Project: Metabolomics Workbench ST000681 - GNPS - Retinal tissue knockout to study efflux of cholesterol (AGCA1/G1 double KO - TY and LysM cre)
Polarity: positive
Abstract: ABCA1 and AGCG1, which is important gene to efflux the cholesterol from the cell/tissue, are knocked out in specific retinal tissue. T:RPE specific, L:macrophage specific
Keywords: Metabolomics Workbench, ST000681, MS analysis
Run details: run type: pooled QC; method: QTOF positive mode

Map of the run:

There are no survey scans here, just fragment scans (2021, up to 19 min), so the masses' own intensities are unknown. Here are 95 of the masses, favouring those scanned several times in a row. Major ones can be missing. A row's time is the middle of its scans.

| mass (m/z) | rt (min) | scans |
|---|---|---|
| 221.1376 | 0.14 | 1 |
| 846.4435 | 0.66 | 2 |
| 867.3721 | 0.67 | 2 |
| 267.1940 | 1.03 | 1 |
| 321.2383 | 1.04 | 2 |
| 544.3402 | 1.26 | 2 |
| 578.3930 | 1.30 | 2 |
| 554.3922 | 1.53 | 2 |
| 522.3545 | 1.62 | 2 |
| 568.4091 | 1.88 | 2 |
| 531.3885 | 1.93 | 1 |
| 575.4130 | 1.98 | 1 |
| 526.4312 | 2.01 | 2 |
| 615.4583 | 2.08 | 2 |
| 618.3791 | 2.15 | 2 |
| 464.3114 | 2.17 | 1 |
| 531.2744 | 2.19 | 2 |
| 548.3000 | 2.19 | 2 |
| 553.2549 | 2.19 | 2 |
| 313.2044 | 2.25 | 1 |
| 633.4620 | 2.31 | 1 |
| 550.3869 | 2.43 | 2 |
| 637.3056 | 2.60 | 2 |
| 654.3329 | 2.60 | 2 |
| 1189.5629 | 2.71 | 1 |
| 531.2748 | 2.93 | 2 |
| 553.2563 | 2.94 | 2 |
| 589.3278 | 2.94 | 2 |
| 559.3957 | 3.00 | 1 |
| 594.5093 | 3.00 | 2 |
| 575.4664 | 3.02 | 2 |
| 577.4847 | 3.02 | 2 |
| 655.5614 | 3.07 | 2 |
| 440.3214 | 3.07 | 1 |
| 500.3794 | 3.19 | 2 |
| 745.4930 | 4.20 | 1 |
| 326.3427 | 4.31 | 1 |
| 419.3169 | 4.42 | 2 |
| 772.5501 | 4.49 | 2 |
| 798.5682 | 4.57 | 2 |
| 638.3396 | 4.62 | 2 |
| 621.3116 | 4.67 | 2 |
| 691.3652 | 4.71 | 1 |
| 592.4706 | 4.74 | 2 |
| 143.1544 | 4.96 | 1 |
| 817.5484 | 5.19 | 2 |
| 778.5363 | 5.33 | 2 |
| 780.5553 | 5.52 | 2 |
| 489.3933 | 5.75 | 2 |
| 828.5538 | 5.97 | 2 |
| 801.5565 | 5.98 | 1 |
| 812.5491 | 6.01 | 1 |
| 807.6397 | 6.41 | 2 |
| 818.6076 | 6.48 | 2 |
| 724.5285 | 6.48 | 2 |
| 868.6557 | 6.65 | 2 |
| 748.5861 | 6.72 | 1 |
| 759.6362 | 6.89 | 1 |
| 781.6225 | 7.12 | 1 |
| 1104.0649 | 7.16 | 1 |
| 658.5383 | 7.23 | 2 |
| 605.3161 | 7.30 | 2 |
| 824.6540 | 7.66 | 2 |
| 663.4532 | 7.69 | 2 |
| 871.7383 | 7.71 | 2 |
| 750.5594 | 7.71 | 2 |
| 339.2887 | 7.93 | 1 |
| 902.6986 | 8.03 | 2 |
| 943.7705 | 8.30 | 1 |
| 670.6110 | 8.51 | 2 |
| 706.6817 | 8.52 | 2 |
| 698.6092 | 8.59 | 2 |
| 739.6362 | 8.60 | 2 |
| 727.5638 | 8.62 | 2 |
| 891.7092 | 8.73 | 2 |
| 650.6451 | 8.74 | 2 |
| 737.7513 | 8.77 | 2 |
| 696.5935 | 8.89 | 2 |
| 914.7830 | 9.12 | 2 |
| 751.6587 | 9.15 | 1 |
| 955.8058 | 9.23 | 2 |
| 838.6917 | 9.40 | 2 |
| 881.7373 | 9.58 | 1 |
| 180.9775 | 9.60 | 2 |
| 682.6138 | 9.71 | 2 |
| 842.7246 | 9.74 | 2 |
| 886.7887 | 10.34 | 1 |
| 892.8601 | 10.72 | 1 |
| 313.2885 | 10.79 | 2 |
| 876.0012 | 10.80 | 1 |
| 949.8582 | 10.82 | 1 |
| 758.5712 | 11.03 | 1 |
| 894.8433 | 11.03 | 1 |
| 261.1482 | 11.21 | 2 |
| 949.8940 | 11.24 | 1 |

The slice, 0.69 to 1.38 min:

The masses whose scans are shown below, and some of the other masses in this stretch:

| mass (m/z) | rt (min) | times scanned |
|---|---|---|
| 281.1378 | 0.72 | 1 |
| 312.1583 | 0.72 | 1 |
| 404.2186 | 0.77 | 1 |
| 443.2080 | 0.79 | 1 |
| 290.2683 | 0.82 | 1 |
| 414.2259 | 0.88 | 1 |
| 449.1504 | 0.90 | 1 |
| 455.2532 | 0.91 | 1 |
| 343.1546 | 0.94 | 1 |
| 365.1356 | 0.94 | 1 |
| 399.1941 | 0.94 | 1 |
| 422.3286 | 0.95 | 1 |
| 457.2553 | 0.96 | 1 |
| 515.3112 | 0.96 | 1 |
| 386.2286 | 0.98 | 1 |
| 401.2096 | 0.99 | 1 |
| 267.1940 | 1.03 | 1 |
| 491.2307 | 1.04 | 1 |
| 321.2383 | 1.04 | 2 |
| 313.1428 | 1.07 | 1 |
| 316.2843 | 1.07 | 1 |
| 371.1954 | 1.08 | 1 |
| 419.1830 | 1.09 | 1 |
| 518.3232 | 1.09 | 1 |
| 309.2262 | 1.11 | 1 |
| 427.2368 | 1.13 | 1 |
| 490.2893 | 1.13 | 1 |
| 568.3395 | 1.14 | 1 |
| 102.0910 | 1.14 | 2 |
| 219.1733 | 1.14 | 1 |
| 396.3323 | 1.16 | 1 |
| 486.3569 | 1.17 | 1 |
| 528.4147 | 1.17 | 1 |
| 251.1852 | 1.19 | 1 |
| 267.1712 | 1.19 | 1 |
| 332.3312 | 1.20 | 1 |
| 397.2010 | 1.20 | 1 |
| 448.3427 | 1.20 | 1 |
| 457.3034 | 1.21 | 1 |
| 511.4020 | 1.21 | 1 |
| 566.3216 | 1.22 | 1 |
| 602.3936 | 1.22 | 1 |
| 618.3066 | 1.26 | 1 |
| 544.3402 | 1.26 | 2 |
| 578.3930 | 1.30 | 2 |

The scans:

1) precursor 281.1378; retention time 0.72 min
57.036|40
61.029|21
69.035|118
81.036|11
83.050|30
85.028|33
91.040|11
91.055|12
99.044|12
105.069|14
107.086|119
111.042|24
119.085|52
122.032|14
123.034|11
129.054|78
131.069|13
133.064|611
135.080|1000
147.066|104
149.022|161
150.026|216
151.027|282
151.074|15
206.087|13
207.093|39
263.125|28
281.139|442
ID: C15H21O5+; most likely C15H20O5 as [M+H]+. No structure assigned.
Fragment ions:
  m/z 281.139 precursor
  m/z 149.022 C8H5O3+
  m/z 147.066 C6H11O4+
  m/z 135.080 C9H11O+
  m/z 133.064 C9H9O+
  m/z 129.054 C6H9O3+
  m/z 119.085 C9H11+
  m/z 107.086 C8H11+
  m/z 69.035 C4H5O+

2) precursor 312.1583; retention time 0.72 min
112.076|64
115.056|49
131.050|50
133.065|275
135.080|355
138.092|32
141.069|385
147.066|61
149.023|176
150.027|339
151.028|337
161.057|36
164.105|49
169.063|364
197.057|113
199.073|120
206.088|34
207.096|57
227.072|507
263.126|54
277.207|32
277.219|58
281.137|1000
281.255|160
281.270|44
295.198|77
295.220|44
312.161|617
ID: Best ion formula, uncertain: C19H22NO3+.

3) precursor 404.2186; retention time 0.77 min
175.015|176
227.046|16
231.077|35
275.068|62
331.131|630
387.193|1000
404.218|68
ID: Formula candidates: C21H30N3O5+ 0.79. If C21H30N3O5+: assigned ions: 387.193 C21H27N2O5+, 331.131 C17H19N2O5+, 275.068 C13H11N2O5+.

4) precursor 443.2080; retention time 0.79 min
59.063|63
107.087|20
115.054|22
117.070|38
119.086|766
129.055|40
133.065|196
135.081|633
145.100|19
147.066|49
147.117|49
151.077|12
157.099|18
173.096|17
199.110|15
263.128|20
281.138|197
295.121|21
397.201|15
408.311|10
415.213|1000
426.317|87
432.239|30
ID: Losses from the precursor: CO to 415.213. Formula candidates: C25H31O7+ 0.64. If C25H31O7+: fragments: 415.213 C24H31O6+, 281.138 C15H21O5+, 147.117 C11H15+, 147.066 C6H11O4+, 135.081 C9H11O+, 133.065 C9H9O+, 129.055 C6H9O3+, 119.086 C9H11+.

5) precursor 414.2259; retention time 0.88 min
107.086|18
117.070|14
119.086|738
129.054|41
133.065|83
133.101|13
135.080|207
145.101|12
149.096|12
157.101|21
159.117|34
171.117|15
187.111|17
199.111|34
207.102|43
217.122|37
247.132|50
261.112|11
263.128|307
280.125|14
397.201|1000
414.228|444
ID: C24H32NO5+; most likely C24H28O5 as [M+NH4]+. No structure assigned.
Fragment ions:
  m/z 414.228 precursor
  m/z 397.201 C24H29O5+ loss of NH3
  m/z 263.128 C15H19O4+
  m/z 247.132 C15H19O3+
  m/z 207.102 C12H15O3+
  m/z 135.080 C9H11O+
  m/z 133.065 C9H9O+
  m/z 129.054 C6H9O3+
  m/z 119.086 C9H11+

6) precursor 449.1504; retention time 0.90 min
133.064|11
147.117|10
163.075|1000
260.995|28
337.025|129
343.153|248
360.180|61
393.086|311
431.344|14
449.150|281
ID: Losses from the precursor: C4H8 to 393.086. Formula candidates: C20H25N4O6S+ 0.20.

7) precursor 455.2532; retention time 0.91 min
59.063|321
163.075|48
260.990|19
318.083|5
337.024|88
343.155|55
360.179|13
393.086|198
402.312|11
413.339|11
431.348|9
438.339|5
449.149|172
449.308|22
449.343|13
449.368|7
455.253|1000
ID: Best ion formula, uncertain: C26H35N2O5+. This ion alone may not settle the call.

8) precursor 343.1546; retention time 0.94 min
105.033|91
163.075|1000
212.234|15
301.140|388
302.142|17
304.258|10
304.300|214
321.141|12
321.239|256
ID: [M+H]+ of C20H22O5, probably Di(propylene glycol) dibenzoate, CC(COCC(C)OC(=O)c1ccccc1)OC(=O)c1ccccc1.
Possible structures for C20H22O5 [M+H]+ (probability):
  Di(propylene glycol) dibenzoate, CC(COCC(C)OC(=O)c1ccccc1)OC(=O)c1ccccc1 76%
  2-(2-benzoyloxypropoxy)propyl benzoate, CC(COC(=O)c1ccccc1)OCC(C)OC(=O)c1ccccc1 5%
  not listed 19%
Fragment ions:
  m/z 301.140 C18H21O4+ loss of C2H2O
  m/z 163.075 C10H11O2+
  m/z 105.033 C7H5O+ benzoyl

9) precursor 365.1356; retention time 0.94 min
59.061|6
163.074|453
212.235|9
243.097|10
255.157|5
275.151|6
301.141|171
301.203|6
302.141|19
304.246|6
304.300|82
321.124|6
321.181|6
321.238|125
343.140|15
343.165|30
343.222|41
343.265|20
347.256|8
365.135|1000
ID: Elutes with scan 8, and the two masses fit one molecule, C20H22O5, as [M+H]+ there and [M+Na]+ here. [M+Na]+ of C20H22O5, probably Di(propylene glycol) dibenzoate, CC(COCC(C)OC(=O)c1ccccc1)OC(=O)c1ccccc1. This ion alone may not settle the call.
Fragment ions:
  m/z 365.135 precursor
  m/z 163.074 C10H11O2+

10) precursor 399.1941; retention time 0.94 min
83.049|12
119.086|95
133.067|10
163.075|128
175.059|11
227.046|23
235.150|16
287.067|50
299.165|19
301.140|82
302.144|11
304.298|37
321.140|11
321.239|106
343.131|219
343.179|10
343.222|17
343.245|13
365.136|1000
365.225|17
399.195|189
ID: Losses from the precursor: C4H8 to 343.131. Low-mass fragments fit 119.086 C9H11+.

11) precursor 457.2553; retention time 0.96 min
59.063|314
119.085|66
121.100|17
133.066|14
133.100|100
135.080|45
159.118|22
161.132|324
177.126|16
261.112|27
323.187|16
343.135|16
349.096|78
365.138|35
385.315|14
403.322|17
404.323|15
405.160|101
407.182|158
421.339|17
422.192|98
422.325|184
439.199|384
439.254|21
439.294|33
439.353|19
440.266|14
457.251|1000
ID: Low-mass fragments fit 161.132 C12H17+, 159.118 C12H15+, 119.085 C9H11+.

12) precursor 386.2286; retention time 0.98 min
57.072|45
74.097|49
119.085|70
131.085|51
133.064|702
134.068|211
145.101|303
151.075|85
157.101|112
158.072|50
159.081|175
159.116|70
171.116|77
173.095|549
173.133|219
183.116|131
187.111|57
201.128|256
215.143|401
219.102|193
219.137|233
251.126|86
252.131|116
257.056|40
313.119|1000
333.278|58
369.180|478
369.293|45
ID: Low-mass fragments fit 173.133 C13H17+, 159.116 C12H15+, 157.101 C12H13+, 145.101 C11H13+, 131.085 C10H11+, 119.085 C9H11+.

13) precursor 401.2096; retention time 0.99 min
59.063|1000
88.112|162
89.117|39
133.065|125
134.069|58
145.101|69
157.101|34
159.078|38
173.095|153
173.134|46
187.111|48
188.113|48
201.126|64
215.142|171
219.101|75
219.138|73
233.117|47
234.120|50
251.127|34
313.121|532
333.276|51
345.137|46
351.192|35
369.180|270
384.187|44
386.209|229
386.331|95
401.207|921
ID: Losses from the precursor: CH4O to 369.180. Low-mass fragments fit 145.101 C11H13+, 88.112 C5H14N+.

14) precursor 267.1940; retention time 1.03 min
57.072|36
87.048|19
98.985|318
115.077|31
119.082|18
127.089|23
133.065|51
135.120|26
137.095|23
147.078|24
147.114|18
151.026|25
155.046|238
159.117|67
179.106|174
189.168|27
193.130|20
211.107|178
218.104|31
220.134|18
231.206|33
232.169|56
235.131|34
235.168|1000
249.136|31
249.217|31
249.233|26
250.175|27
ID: Best ion formula, uncertain: C16H27O3+. This spectrum alone may not be enough to confirm it.
Fragment ions:
  m/z 235.168 C15H23O2+ loss of CH4O
  m/z 179.106 C11H15O2+ loss of C5H12O
  m/z 133.065 C9H9O+

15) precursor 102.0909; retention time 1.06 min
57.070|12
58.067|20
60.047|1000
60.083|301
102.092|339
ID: Best ion formula, uncertain: C5H12NO+. Some main peaks are unassigned, so the spectrum may be mixed.

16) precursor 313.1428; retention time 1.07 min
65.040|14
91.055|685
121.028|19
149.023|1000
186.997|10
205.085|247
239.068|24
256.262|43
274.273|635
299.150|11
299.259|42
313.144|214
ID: [M+H]+ of C19H20O4; probably Benzyl butyl phthalate, CCCCOC(=O)c1ccccc1C(=O)OCc1ccccc1 or a near isomer. Likely class: Benzene and substituted derivatives.
Fragment ions:
  m/z 313.144 precursor
  m/z 205.085 C12H13O3+
  m/z 149.023 C8H5O3+
  m/z 91.055 C7H7+

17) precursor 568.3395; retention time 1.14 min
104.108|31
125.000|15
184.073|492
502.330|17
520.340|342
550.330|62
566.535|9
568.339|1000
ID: Fragments are those of a lysophosphatidylcholine. Mass fits LPC 22:6, C30H50NO7P, as [M+H]+.
Fragment ions:
  m/z 568.339 precursor
  m/z 550.330 C30H49NO6P+ loss of H2O
  m/z 184.073 C5H15NO4P+
  m/z 104.108 C5H14NO+

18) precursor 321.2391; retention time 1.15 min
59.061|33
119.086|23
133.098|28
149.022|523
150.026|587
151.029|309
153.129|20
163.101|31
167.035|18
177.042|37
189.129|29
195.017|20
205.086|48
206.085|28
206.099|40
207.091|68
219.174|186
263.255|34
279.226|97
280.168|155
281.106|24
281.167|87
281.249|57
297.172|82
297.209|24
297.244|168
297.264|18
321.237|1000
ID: Losses from the precursor: C2H2O to 279.226. Low-mass fragments fit 59.061 C2H7N2+.

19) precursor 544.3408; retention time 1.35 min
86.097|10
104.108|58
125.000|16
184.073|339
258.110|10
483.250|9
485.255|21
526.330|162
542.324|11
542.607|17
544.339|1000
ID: lysophosphatidylcholine; LPC 20:4; C28H50NO7P; [M+H]+.
Fragment ions:
  m/z 544.339 precursor
  m/z 526.330 C28H49NO6P+ loss of H2O
  m/z 184.073 C5H15NO4P+
  m/z 125.000 C2H6O4P+
  m/z 104.108 C5H14NO+

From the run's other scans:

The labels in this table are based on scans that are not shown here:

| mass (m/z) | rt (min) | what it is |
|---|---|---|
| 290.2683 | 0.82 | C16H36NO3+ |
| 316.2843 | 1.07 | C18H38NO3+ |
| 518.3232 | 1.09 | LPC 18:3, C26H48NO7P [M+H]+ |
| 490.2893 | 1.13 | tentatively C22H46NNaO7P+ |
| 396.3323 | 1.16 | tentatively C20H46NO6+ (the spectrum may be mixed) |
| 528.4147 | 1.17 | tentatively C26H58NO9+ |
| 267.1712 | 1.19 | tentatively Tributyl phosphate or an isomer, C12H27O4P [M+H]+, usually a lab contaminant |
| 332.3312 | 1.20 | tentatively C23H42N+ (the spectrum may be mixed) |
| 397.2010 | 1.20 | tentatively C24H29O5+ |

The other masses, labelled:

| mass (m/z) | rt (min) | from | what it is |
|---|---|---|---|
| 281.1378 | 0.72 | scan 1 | probably C15H20O5 [M+H]+ |
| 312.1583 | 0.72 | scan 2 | tentatively C19H22NO3+ |
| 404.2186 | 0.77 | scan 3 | no label |
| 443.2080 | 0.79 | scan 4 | no label |
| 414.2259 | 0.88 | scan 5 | probably C24H28O5 [M+NH4]+ |
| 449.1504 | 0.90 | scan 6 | no label |
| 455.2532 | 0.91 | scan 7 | tentatively C26H35N2O5+ |
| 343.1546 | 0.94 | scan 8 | likely Di(propylene glycol) dibenzoate, C20H22O5 [M+H]+, usually a lab contaminant |
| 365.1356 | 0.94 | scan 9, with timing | probably [M+Na]+ of the molecule that gives 343.1546 (likely Di(propylene glycol) dibenzoate), usually a lab contaminant |
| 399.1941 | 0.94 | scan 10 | no label |
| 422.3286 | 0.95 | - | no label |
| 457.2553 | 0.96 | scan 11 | no label |
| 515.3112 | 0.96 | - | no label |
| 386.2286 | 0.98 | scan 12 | no label |
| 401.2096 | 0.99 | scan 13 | no label |
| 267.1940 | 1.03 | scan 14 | tentatively C16H27O3+ |
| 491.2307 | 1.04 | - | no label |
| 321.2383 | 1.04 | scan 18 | no label |
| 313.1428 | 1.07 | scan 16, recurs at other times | likely Benzyl butyl phthalate or an isomer, C19H20O4 [M+H]+, usually a lab contaminant (perhaps background, or a peak's tail) |
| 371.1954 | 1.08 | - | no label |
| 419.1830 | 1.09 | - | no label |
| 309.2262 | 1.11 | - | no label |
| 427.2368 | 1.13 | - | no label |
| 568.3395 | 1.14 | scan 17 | LPC 22:6, C30H50NO7P [M+H]+ |
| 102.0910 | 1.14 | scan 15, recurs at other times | tentatively C5H12NO+ (the spectrum may be mixed) (perhaps background, or a peak's tail) |
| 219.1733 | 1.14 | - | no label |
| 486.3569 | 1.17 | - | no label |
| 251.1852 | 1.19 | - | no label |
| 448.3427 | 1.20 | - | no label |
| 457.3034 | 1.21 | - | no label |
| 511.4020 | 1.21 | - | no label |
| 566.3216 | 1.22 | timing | probably [M+Na]+ of the molecule that gives 544.3402 (LPC 20:4) |
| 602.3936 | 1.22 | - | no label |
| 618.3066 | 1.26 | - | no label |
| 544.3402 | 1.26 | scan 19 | LPC 20:4, C28H50NO7P [M+H]+ |
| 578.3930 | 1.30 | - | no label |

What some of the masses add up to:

- At 0.94 min, 2 masses probably come from one molecule, likely Di(propylene glycol) dibenzoate (C20H22O5), usually a lab contaminant: 343.1546 [M+H]+ and 365.1356 [M+Na]+.
- At 1.26 min, 2 masses probably come from one molecule, LPC 20:4 (C28H50NO7P): 544.3402 [M+H]+ and 566.3216 [M+Na]+.